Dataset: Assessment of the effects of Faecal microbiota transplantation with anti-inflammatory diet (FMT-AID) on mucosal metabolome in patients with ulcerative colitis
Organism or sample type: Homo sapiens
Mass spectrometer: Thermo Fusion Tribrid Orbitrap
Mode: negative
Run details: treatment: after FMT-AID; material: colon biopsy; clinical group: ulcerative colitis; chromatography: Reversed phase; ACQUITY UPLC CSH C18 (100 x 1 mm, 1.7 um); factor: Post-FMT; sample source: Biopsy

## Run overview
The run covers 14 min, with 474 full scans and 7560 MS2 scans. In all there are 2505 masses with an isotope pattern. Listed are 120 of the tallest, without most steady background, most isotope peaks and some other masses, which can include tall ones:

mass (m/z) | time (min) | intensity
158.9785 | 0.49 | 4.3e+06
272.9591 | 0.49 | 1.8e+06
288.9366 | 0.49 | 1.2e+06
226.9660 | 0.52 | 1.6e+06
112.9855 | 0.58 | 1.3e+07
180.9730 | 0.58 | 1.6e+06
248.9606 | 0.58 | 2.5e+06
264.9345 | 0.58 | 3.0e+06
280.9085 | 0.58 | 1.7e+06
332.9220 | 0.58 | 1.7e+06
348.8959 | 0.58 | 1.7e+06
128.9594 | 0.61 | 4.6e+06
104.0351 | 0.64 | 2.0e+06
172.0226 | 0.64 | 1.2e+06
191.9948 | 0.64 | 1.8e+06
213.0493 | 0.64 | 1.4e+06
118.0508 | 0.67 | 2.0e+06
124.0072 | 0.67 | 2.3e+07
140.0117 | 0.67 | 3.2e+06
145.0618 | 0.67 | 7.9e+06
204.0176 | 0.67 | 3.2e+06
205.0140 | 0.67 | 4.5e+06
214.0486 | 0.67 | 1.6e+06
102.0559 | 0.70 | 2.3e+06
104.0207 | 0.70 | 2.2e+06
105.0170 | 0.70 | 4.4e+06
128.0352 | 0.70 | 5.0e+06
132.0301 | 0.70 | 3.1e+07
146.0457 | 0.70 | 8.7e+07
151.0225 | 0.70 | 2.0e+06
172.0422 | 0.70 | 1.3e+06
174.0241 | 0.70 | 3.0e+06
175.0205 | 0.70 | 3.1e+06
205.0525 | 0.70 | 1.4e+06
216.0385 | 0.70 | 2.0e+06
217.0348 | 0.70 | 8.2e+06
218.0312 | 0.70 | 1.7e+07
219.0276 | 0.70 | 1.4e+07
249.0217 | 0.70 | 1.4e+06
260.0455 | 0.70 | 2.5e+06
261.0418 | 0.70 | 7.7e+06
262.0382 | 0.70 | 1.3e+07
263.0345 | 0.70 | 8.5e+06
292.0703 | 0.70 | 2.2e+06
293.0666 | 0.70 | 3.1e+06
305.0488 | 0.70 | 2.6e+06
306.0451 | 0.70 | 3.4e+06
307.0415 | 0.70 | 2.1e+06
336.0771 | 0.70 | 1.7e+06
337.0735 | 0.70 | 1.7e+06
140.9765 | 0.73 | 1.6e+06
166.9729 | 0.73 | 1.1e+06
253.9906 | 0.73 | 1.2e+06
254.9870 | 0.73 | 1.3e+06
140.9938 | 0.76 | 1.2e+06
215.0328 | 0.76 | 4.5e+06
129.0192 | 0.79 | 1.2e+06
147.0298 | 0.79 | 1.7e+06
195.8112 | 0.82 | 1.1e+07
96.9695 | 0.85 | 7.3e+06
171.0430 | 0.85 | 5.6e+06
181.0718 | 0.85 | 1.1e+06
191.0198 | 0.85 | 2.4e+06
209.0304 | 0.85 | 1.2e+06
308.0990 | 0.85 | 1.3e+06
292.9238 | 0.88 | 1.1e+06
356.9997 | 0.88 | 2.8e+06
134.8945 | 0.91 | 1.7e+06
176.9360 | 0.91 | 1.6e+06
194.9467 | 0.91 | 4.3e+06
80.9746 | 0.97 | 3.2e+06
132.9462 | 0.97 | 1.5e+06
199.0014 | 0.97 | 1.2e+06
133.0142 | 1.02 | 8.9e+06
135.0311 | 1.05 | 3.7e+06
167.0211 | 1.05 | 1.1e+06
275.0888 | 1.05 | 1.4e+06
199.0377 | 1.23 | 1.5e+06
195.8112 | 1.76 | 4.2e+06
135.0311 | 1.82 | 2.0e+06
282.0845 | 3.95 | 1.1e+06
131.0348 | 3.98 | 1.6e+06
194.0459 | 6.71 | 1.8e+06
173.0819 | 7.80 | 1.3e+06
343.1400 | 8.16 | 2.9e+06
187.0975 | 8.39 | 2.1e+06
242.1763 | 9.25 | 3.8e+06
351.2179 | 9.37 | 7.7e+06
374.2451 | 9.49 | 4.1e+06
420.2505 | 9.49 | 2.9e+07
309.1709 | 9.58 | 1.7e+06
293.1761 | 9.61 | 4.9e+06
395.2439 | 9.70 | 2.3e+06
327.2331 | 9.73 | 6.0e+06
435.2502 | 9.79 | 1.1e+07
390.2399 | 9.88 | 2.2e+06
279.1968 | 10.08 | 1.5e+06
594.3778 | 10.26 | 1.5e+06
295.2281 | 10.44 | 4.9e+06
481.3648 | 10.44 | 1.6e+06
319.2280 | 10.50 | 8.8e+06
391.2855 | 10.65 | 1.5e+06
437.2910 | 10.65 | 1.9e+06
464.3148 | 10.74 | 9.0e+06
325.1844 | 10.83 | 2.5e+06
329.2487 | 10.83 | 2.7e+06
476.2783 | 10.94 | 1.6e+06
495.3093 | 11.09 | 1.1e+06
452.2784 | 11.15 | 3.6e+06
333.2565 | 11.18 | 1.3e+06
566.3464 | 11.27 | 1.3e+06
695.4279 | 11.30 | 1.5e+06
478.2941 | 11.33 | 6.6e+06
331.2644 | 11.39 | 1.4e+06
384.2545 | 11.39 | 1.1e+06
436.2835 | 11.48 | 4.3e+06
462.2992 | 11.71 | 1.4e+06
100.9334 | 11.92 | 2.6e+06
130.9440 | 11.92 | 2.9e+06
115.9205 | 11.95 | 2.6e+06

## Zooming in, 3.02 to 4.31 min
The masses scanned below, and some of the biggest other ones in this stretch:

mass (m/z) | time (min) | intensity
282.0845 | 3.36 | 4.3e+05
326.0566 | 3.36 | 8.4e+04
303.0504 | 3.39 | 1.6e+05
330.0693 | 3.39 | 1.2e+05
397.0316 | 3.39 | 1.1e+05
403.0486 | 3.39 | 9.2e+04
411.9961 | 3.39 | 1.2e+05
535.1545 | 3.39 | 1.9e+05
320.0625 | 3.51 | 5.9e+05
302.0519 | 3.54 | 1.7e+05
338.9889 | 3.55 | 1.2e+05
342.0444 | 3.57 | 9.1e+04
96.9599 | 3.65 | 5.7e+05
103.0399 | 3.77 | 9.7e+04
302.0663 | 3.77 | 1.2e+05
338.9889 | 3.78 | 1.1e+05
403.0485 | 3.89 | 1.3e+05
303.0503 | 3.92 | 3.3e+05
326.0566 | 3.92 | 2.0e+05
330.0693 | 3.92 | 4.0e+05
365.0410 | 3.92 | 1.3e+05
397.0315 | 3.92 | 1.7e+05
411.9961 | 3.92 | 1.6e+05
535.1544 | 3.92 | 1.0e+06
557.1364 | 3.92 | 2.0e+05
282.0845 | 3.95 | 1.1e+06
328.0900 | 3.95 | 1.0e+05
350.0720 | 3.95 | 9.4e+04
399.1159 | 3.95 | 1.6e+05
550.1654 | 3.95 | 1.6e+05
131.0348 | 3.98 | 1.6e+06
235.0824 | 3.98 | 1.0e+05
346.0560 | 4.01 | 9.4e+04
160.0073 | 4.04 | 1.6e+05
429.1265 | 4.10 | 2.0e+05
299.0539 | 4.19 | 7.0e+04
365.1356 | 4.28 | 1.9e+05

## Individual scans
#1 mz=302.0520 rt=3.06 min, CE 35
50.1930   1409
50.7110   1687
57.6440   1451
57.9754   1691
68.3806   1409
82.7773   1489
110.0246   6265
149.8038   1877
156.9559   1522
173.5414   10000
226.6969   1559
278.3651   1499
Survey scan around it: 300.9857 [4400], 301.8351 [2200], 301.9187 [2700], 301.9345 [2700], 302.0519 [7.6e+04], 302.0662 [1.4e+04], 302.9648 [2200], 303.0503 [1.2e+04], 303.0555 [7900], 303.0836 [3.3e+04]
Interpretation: Best ion formula, uncertain: C11H12NO9-. This scan alone may not settle the call. Much of the strong signal is not assigned to this ion.

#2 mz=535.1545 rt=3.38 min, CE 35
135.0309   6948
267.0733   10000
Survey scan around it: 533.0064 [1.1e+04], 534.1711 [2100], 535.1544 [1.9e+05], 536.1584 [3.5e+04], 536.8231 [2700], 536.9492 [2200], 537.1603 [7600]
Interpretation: Ion formula C20H23N8O10-; adduct and structure open. Likely class: Purine nucleosides.
Peak formulas, by exact mass:
  m/z 135.0309 C5H3N4O-
  m/z 267.0733 C10H11N4O5-

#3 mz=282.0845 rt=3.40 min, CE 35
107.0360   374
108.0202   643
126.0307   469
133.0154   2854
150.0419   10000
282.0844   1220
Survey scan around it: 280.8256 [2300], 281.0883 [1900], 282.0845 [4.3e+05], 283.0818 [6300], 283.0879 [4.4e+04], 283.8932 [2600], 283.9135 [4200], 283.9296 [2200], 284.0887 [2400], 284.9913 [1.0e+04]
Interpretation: Neutral formula C10H13N5O5 ([M-H]-); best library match Guanosine, SMILES N=c1nc(O)c2ncn(C3OC(CO)C(O)C3O)c2[nH]1. (Purine nucleosides).
Peak formulas, by exact mass:
  m/z 107.0360 C4H3N4-
  m/z 108.0202 C4H2N3O-
  m/z 126.0307 C4H4N3O2-
  m/z 150.0419 C5H4N5O-
  m/z 282.0844 precursor

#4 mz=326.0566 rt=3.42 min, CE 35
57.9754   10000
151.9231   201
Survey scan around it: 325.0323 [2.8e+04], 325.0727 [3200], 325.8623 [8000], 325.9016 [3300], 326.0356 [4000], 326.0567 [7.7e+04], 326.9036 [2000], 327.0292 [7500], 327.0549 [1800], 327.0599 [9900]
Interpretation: Likely inorganic or metal-containing ion.

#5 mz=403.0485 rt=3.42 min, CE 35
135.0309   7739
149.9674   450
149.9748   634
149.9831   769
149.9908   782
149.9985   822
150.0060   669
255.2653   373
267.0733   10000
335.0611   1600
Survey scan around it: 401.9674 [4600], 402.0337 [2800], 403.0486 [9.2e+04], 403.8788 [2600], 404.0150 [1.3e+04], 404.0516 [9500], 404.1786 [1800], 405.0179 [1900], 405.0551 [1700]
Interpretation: Candidate ion formulas, none certain: C13H16N4O7PS- 0.20. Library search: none.

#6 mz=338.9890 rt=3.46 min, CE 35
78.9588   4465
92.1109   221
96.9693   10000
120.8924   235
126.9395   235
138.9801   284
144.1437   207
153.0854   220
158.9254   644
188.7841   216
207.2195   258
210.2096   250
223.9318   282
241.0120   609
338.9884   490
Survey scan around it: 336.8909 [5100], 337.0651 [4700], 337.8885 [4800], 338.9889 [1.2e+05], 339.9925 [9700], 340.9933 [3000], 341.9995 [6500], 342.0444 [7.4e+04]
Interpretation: Likely formula C6H14O12P2 ([M-H]-, ion C6H13O12P2-). Likely class: Organooxygen compounds.
Peak formulas, by exact mass:
  m/z 78.9588 O3P-
  m/z 96.9693 H2O4P-
  m/z 241.0120 C6H10O8P-
  m/z 338.9884 precursor

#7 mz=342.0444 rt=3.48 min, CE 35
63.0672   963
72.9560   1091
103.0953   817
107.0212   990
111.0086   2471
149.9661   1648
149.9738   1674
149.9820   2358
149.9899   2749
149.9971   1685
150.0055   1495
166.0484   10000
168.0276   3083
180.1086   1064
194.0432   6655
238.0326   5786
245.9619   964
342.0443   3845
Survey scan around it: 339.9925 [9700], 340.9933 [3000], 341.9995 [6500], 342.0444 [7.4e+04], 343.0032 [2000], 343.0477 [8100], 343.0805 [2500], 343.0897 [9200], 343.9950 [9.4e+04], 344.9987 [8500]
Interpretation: Likely formula C11H15NO10 ([M+Na-2H]-, ion C11H13NNaO10-). Likely class: Carboxylic acids and derivatives. This ion alone may not settle the call.
Peak formulas, by exact mass:
  m/z 111.0086 C5H3O3-
  m/z 166.0484 C6H9NNaO3-
  m/z 168.0276 C5H7NNaO4-
  m/z 194.0432 C7H9NNaO4-
  m/z 238.0326 C8H9NNaO6-
  m/z 342.0443 precursor

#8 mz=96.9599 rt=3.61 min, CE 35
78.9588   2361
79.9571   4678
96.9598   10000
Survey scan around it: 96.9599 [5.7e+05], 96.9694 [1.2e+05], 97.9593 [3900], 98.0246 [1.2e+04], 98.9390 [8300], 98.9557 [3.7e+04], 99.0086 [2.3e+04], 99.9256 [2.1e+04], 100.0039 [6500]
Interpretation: Ion formula HO4S-; adduct and structure open. Possibly formed in the source.

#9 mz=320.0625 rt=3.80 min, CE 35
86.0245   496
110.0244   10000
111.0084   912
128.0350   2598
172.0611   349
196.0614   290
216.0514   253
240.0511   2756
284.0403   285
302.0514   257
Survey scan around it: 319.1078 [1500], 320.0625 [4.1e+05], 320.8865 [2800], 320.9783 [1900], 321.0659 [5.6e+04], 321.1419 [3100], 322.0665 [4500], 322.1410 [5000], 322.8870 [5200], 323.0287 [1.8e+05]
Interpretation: This mass peaks at the same time as that of scan 7, and together they fit one molecule, C11H15NO10, as [M+Na-2H]- there and [M-H]- here. The ion is then C11H14NO10-.
Peak formulas, by exact mass:
  m/z 86.0245 C3H4NO2-
  m/z 110.0244 C5H4NO2-
  m/z 111.0084 C5H3O3-
  m/z 128.0350 C5H6NO3-
  m/z 240.0511 C10H10NO6-
Ranked candidates for C11H15NO10 [M-H]-:
  O=C(O)CCC(NC(=O)CC(O)(CC(=O)O)C(=O)O)C(=O)O, p=0.47
  O=C(O)CCC(NC(=O)C(O)(CC(=O)O)CC(=O)O)C(=O)O, p=0.30
  other, p=0.23

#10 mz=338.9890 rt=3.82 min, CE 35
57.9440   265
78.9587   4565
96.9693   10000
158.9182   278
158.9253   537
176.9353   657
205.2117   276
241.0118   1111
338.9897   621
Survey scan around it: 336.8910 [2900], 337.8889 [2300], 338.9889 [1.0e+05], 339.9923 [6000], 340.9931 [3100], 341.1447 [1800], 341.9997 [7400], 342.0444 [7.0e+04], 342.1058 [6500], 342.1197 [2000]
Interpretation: Likely formula C6H14O12P2 ([M-H]-, ion C6H13O12P2-). Likely class: Organooxygen compounds.
Peak formulas, by exact mass:
  m/z 78.9587 O3P-
  m/z 96.9693 H2O4P-
  m/z 241.0118 C6H10O8P-
  m/z 338.9897 precursor

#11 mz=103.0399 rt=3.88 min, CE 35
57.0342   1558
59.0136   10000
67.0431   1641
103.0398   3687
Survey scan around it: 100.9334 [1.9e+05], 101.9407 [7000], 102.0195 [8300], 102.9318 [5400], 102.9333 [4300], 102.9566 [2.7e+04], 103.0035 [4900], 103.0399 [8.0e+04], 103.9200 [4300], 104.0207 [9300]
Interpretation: Ion formula C4H7O3-; adduct and structure open.
Peak formulas, by exact mass:
  m/z 57.0342 C3H5O-
  m/z 59.0136 C2H3O2-
  m/z 103.0398 precursor

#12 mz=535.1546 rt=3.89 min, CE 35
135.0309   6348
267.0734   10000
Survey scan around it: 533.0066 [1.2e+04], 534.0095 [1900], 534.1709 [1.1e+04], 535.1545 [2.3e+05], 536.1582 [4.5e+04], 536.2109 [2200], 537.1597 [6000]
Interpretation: Ion formula C20H23N8O10-; adduct and structure open. Likely class: Purine nucleosides.
Peak formulas, by exact mass:
  m/z 135.0309 C5H3N4O-

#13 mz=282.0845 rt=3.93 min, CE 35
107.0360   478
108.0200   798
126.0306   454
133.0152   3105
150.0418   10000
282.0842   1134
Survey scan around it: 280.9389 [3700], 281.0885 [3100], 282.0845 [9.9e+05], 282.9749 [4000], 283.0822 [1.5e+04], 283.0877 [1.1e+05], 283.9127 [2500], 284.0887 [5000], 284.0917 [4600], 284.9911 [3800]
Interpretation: Level 2: Guanosine | C10H13N5O5 | [M-H]- | N=c1nc(O)c2ncn(C3OC(CO)C(O)C3O)c2[nH]1 No standard was run, so an isomer is possible. Compound class: Nucleosides, nucleotides, and analogues / Purine nucleosides.
Peak formulas, by exact mass:
  m/z 107.0360 C4H3N4-
  m/z 108.0200 C4H2N3O-
  m/z 126.0306 C4H4N3O2-
  m/z 150.0418 C5H4N5O-
  m/z 282.0842 precursor

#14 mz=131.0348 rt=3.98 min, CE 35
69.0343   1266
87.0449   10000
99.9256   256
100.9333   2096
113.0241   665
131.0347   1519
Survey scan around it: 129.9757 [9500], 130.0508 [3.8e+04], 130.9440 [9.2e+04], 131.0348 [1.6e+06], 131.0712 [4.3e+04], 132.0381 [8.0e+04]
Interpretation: Ion formula C5H7O4-; adduct and structure open. Likely class: Fatty Acyls.
Peak formulas, by exact mass:
  m/z 69.0343 C4H5O-
  m/z 87.0449 C4H7O2-
  m/z 113.0241 C5H5O3-
  m/z 131.0347 precursor

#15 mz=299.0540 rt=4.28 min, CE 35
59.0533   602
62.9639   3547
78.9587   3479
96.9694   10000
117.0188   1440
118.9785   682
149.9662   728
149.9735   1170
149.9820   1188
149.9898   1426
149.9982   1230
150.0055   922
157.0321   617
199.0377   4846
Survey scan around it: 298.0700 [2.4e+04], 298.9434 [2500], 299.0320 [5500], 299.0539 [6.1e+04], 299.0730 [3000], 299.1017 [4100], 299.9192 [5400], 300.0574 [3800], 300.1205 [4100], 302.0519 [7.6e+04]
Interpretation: Candidate ion formulas, none certain: C9H16O9P- 0.96. The first would be C9H17O9P as [M-H]-. Under C9H16O9P-: fragments: 199.0377 C5H12O6P-, 117.0188 C4H5O4-, 96.9694 H2O4P-, 78.9587 O3P-. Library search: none.

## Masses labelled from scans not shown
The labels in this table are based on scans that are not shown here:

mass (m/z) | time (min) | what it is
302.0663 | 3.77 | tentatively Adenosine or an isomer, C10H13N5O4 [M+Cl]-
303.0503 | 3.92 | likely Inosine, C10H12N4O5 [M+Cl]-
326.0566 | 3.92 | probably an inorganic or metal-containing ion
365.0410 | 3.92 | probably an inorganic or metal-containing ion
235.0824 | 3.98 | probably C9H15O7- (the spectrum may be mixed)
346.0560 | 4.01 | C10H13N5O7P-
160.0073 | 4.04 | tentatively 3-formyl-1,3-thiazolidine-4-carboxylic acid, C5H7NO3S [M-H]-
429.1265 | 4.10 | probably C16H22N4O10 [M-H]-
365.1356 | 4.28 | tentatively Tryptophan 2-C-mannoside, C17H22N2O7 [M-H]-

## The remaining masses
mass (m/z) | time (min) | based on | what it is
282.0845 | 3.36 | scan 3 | putatively Guanosine, C10H13N5O5 [M-H]-
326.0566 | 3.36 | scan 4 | probably an inorganic or metal-containing ion
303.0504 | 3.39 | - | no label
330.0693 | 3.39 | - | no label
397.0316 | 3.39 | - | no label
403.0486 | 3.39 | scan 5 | no label
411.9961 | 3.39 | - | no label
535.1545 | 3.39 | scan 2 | C20H23N8O10-
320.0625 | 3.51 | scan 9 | probably C11H15NO10 [M-H]-
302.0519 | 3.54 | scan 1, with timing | probably [M-H-H2O]- of the molecule that gives 320.0625 (C11H15NO10)
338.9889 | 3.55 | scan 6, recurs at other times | probably C6H14O12P2 [M-H]- (perhaps background, or a peak's tail)
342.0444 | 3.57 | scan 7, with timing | probably [M+Na-2H]- of the molecule that gives 320.0625 (C11H15NO10)
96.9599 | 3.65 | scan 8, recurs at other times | probably HO4S- (perhaps background, or a peak's tail)
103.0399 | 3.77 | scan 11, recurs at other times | C4H7O3- (perhaps background, or a peak's tail)
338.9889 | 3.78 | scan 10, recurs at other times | probably C6H14O12P2 [M-H]- (perhaps background, or a peak's tail)
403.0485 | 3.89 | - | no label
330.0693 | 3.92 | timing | probably [M+NO3]- of the molecule that gives 303.0503 (likely Inosine)
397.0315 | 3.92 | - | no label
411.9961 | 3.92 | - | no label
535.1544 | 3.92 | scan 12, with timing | probably [2M-H]- of the molecule that gives 303.0503 (likely Inosine)
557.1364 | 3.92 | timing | probably [2M+Na-2H]- of the molecule that gives 303.0503 (likely Inosine)
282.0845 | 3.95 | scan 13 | putatively Guanosine, C10H13N5O5 [M-H]-
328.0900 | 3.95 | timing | probably [M+HCOO]- of the molecule that gives 282.0845 (putatively Guanosine)
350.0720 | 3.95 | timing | probably [M-H+HCOONa]- of the molecule that gives 282.0845 (putatively Guanosine)
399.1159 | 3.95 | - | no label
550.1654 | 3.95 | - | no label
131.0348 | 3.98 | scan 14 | C5H7O4-
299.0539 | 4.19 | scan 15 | no label

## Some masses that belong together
- At 3.51 min, 3 masses probably come from one molecule, C11H15NO10: 320.0625 [M-H]-, 342.0444 [M+Na-2H]- and 302.0519 [M-H-H2O]-.
- At 3.92 min, 4 masses probably come from one molecule, likely Inosine (C10H12N4O5): 303.0503 [M+Cl]-, 330.0693 [M+NO3]-, 535.1544 [2M-H]- and 557.1364 [2M+Na-2H]-.
- At 3.95 min, 3 masses probably come from one molecule, putatively Guanosine (C10H13N5O5): 282.0845 [M-H]-, 328.0900 [M+HCOO]- and 350.0720 [M-H+HCOONa]-.